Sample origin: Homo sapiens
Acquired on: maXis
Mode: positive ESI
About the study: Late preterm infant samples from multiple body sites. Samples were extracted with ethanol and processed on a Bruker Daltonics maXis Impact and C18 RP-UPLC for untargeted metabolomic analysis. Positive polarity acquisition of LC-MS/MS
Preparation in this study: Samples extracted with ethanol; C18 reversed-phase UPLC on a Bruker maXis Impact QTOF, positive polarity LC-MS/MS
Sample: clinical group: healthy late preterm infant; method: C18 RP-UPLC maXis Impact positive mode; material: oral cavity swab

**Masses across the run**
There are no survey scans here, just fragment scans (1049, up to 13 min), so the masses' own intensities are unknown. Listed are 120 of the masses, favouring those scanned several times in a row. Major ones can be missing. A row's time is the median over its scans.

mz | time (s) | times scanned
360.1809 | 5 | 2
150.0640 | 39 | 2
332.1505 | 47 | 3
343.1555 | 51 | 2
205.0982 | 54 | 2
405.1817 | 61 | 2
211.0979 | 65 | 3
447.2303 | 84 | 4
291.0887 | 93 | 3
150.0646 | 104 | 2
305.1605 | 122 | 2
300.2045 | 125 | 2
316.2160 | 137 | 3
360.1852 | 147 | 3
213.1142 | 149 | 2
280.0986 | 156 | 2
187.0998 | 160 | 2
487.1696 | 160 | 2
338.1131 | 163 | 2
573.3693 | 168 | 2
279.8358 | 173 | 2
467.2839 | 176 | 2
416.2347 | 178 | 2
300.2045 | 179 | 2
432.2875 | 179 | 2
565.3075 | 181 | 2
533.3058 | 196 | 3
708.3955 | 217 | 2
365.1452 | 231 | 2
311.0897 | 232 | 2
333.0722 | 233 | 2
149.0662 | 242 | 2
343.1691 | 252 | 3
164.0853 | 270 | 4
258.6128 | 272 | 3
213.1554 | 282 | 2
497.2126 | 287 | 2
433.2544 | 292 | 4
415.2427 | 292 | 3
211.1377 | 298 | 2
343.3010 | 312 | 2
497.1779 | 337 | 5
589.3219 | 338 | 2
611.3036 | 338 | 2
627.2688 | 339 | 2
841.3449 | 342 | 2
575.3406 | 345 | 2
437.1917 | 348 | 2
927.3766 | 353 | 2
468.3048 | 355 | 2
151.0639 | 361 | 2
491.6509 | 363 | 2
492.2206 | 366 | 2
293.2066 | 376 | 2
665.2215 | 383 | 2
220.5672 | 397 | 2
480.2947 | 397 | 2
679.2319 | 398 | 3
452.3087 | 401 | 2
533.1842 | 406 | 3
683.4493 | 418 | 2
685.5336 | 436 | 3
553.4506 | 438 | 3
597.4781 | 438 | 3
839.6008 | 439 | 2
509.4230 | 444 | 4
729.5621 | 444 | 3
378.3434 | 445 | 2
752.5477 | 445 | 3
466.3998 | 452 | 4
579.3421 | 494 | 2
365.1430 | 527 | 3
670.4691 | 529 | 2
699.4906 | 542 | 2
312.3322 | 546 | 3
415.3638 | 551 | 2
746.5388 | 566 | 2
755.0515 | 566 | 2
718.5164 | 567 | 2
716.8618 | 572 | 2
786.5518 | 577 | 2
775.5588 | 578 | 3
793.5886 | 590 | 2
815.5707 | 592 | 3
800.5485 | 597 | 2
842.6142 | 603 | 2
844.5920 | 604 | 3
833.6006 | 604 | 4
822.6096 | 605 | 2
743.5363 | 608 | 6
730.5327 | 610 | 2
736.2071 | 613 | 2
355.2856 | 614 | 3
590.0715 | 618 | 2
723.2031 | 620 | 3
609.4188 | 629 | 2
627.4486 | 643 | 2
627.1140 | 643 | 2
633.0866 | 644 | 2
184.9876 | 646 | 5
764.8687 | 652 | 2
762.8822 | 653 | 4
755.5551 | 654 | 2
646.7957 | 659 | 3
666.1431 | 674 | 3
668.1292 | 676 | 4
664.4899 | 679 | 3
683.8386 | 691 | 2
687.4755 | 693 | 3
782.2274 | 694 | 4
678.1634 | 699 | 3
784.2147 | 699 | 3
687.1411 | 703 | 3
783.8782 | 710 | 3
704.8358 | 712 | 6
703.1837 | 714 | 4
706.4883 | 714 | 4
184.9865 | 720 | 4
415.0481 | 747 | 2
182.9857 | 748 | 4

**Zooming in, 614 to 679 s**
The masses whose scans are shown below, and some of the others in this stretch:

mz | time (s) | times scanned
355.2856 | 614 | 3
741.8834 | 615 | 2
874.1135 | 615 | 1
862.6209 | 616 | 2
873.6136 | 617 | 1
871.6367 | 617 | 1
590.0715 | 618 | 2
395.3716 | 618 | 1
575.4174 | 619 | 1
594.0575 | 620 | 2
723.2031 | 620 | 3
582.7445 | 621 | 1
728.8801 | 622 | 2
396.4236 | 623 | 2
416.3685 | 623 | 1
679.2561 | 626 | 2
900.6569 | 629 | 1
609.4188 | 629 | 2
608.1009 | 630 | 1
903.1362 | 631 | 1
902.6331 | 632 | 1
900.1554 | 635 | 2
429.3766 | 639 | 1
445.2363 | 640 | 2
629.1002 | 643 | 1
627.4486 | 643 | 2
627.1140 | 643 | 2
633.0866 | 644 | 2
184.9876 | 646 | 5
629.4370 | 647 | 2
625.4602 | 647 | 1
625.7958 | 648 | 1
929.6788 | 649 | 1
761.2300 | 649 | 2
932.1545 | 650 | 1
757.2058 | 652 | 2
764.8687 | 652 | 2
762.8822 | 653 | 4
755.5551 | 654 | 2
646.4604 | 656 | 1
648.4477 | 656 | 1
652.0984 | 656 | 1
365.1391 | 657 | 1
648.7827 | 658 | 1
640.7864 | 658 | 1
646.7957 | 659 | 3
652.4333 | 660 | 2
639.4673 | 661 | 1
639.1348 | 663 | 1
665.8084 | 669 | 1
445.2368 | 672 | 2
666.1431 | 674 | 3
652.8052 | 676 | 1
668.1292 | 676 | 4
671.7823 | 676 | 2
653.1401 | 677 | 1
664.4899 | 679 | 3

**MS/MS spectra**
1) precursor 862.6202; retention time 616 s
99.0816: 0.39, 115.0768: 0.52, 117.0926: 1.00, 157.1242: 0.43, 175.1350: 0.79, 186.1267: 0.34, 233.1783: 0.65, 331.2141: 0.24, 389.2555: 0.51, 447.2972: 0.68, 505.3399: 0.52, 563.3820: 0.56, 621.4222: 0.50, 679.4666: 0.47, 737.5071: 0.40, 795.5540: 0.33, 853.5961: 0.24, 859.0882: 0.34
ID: Low-mass fragments fit 157.1242 C9H17O2+.

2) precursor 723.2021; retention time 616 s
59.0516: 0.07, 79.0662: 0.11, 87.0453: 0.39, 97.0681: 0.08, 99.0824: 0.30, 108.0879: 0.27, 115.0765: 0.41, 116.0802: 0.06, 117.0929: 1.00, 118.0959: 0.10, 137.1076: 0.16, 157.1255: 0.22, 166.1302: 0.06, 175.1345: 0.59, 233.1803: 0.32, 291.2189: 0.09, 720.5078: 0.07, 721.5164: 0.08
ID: Low-mass fragments fit 117.0929 C6H13O2+, 99.0824 C6H11O+, 87.0453 C4H7O2+.

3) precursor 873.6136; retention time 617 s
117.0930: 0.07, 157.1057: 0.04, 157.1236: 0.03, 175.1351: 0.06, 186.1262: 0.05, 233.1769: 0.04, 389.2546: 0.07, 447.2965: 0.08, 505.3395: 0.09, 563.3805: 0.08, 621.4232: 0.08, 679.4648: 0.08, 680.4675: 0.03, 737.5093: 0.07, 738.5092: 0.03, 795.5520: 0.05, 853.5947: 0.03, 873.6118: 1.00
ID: Low-mass fragments fit 117.0930 C6H13O2+.

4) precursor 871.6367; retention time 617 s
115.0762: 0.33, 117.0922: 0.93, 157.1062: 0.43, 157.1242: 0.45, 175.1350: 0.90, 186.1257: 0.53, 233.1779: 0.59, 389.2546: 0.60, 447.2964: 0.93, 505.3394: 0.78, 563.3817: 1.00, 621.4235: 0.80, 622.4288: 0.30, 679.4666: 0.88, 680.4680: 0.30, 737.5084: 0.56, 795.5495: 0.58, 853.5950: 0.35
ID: Low-mass fragments fit 157.1242 C9H17O2+.

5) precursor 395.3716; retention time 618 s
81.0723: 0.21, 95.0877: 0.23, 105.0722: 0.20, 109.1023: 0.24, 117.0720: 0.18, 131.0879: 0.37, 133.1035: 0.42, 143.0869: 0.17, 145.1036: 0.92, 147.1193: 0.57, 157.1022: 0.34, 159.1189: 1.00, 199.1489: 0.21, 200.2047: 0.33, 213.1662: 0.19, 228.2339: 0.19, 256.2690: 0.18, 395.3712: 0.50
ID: Ion formula C29H47+; adduct and structure open. This scan alone may not settle the call. Much of the strong signal is not assigned to this ion.

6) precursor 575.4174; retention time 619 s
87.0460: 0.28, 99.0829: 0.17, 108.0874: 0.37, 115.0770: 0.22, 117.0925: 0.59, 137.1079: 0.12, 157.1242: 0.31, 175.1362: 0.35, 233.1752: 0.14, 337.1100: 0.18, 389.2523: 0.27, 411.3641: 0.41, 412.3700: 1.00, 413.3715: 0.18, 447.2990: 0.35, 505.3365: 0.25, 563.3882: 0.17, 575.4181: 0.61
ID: Low-mass fragments fit 157.1242 C9H17O2+, 87.0460 C4H7O2+.

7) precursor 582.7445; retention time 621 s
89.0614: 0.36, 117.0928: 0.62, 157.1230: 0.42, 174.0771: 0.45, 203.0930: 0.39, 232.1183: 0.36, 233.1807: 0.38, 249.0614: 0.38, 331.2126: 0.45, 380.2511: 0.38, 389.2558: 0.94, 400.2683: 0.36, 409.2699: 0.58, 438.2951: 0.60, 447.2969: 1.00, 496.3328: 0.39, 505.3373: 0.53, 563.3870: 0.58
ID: Low-mass fragments fit 117.0928 C6H13O2+, 89.0614 C4H9O2+. Possible markers: 89.0614 (polyethylene glycol unit).

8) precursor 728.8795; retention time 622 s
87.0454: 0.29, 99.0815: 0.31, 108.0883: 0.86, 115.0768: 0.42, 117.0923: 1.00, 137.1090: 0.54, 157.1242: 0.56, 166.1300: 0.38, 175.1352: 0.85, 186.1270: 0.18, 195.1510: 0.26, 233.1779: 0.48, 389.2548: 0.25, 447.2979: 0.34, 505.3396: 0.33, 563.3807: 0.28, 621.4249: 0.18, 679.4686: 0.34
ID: Low-mass fragments fit 157.1242 C9H17O2+, 137.1090 C8H13N2+, 87.0454 C4H7O2+.

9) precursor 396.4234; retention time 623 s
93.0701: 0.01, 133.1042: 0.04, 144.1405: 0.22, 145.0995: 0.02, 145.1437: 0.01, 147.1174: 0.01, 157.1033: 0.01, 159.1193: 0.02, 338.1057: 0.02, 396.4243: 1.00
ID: Ion C26H54NO+, likely [M+H]+ of C26H53NO; structure open. Estimated probability 0.71.
Candidates for C26H53NO [M+H]+, with the chance of each:
- 16-methyl-N-octylheptadecanamide, CCCCCCCCNC(=O)CCCCCCCCCCCCCCC(C)C 9%
- N-octadecyloctanamide, CCCCCCCCCCCCCCCCCCNC(=O)CCCCCCC 4%
- not listed 87%
Assigned peaks:
- 93.0701 = C7H9+
- 144.1405 = C8H18NO+
- 396.4243 = precursor

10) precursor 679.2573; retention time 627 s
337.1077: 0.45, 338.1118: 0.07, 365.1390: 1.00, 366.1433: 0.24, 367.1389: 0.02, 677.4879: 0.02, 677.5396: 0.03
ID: Candidate ion formulas, none certain: C33H43O15+ 0.26.

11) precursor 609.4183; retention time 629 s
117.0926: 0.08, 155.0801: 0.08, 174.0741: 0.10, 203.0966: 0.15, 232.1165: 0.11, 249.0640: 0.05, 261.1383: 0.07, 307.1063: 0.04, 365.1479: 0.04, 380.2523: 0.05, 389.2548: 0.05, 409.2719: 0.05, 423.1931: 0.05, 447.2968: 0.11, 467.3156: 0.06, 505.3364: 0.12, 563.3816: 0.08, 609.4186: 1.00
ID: Neutral losses: C2H6O to 563.3816.

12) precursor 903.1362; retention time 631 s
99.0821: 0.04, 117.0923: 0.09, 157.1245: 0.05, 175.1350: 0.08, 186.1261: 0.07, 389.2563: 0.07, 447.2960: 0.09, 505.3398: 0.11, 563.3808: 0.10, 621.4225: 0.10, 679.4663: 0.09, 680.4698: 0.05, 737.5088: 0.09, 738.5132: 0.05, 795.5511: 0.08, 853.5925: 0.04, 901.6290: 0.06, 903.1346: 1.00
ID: Low-mass fragments fit 157.1245 C9H17O2+.

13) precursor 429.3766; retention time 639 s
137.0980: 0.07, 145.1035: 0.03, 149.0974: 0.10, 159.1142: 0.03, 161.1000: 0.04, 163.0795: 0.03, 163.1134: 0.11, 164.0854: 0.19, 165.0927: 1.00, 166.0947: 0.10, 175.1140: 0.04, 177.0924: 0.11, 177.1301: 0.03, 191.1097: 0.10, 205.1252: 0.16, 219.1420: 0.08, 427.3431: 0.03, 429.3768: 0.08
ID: Ion C29H49O2+, likely [M+H]+ of C29H48O2; structure open. Estimated probability 0.73. Likely class: Prenol lipids.
Assigned peaks:
- 137.0980 = C9H13O+
- 149.0974 = C10H13O+
- 163.1134 = C11H15O+
- 165.0927 = C10H13O2+
- 175.1140 = C12H15O+
- 177.0924 = C11H13O2+
- 429.3768 = precursor

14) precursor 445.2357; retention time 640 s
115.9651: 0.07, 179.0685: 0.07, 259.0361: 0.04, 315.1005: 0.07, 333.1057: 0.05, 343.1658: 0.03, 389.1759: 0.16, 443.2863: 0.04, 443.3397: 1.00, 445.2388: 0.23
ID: Ion formula probably C20H39NaO7P+. Much of the strong signal is not assigned to this ion.

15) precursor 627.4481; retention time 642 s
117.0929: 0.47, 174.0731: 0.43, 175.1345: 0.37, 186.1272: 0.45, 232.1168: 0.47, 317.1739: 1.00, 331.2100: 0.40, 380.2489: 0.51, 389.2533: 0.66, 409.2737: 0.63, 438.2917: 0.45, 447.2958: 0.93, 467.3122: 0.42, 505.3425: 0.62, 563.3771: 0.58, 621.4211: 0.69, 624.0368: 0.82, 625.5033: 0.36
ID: Low-mass fragments fit 117.0929 C6H13O2+.

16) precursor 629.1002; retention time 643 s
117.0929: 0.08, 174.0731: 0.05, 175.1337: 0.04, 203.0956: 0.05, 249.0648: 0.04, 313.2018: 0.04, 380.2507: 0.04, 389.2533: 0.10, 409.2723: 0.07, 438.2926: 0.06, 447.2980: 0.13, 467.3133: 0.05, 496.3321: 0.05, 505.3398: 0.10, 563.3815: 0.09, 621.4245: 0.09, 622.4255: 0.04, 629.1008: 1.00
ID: Low-mass fragments fit 117.0929 C6H13O2+.

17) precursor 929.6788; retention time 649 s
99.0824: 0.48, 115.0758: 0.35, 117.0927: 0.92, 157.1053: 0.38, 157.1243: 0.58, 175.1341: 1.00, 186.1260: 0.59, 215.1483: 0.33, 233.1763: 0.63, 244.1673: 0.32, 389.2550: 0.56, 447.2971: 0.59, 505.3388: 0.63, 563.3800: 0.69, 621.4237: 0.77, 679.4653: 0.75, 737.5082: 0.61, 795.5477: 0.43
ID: Low-mass fragments fit 157.1243 C9H17O2+, 99.0824 C6H11O+.

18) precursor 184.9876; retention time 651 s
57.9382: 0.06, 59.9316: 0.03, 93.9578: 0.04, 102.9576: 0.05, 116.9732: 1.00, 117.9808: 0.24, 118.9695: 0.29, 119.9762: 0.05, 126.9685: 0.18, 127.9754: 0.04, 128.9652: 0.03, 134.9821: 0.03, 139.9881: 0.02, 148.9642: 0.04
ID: Reads as inorganic or metal-containing ion. Estimated probability 0.80.

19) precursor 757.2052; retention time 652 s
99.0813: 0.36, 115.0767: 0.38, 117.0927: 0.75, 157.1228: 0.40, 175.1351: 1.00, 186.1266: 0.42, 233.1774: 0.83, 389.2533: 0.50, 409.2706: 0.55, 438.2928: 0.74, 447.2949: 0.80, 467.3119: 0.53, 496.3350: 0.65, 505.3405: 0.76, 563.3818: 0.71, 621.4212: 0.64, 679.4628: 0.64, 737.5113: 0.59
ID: No annotation.

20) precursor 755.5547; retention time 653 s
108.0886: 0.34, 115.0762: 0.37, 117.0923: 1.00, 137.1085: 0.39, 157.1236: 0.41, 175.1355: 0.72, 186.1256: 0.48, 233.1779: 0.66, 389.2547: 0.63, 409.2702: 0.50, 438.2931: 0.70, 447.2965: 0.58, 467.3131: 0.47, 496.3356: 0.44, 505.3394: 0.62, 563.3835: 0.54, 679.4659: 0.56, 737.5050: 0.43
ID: Low-mass fragments fit 137.1085 C8H13N2+.

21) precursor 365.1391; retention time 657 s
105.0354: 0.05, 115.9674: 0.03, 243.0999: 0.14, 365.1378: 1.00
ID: Ion formula C20H22NaO5+; adduct and structure open. This scan alone may not settle the call. Estimated probability 0.91.
Assigned peaks:
- 105.0354 = C7H5O+
- 365.1378 = precursor

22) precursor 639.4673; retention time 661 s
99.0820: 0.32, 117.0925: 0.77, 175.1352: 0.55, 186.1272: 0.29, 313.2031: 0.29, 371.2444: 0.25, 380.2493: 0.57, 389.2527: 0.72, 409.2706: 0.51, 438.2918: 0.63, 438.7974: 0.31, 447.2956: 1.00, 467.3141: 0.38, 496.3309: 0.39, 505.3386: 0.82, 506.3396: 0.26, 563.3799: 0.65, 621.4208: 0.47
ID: No annotation.

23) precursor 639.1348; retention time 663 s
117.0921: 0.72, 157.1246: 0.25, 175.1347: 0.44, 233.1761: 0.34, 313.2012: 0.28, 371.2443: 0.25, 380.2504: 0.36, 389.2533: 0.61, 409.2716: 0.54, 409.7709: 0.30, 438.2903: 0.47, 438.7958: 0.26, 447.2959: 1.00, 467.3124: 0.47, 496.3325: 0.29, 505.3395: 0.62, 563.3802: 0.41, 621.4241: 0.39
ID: No annotation.

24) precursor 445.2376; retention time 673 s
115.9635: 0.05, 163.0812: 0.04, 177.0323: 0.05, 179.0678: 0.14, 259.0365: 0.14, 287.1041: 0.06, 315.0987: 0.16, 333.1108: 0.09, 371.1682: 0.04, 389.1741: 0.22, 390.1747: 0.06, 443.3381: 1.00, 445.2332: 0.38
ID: Ion formula probably C20H39NaO7P+. This scan alone may not settle the call.

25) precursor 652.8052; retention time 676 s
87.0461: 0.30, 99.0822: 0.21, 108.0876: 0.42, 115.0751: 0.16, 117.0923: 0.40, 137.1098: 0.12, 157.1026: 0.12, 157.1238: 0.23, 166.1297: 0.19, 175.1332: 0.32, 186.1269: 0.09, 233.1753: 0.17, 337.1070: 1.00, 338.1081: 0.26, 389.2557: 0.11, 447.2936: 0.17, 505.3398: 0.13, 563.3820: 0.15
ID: Low-mass fragments fit 99.0822 C6H11O+, 87.0461 C4H7O2+.

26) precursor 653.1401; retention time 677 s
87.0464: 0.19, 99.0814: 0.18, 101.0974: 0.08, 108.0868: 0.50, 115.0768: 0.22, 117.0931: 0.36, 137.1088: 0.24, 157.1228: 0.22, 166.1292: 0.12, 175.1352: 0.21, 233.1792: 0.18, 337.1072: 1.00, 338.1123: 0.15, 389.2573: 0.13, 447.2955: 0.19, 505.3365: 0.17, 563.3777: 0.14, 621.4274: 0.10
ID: Low-mass fragments fit 137.1088 C8H13N2+, 117.0931 C6H13O2+.

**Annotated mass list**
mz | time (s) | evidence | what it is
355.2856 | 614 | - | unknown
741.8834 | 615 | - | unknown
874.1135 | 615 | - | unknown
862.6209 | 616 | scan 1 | unknown
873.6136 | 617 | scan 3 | unknown
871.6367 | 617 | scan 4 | unknown
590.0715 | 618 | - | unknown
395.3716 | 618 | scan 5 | probably C29H47+ (the spectrum may be mixed)
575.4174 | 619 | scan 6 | unknown
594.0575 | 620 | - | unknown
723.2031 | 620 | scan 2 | unknown
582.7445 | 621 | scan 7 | unknown
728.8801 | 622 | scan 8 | unknown
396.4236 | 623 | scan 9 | probably C26H53NO [M+H]+
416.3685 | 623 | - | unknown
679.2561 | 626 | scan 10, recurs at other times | unknown (perhaps background, or a peak's tail)
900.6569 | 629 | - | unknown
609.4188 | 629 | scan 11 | unknown
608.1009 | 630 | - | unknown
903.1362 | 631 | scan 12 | unknown
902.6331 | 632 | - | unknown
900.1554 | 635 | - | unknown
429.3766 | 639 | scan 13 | probably C29H48O2 [M+H]+
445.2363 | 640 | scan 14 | tentatively C20H39NaO7P+ (the spectrum may be mixed)
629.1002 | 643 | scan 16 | unknown
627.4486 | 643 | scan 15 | unknown
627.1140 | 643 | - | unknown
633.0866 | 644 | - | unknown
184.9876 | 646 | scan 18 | probably an inorganic or metal-containing ion
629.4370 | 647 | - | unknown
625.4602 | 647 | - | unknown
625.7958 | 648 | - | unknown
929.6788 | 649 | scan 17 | unknown
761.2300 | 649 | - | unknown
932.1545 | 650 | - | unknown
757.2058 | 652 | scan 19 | unknown
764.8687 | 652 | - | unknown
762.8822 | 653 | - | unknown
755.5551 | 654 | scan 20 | unknown
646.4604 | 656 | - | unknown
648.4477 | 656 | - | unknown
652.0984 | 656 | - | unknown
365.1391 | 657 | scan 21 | probably C20H22NaO5+
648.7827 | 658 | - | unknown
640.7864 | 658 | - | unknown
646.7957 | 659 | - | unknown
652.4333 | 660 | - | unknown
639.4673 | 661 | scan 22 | unknown
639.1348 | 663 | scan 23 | unknown
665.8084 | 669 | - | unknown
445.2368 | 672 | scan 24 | tentatively C20H39NaO7P+
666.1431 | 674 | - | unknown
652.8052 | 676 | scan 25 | unknown
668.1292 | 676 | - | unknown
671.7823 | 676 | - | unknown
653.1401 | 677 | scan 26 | unknown
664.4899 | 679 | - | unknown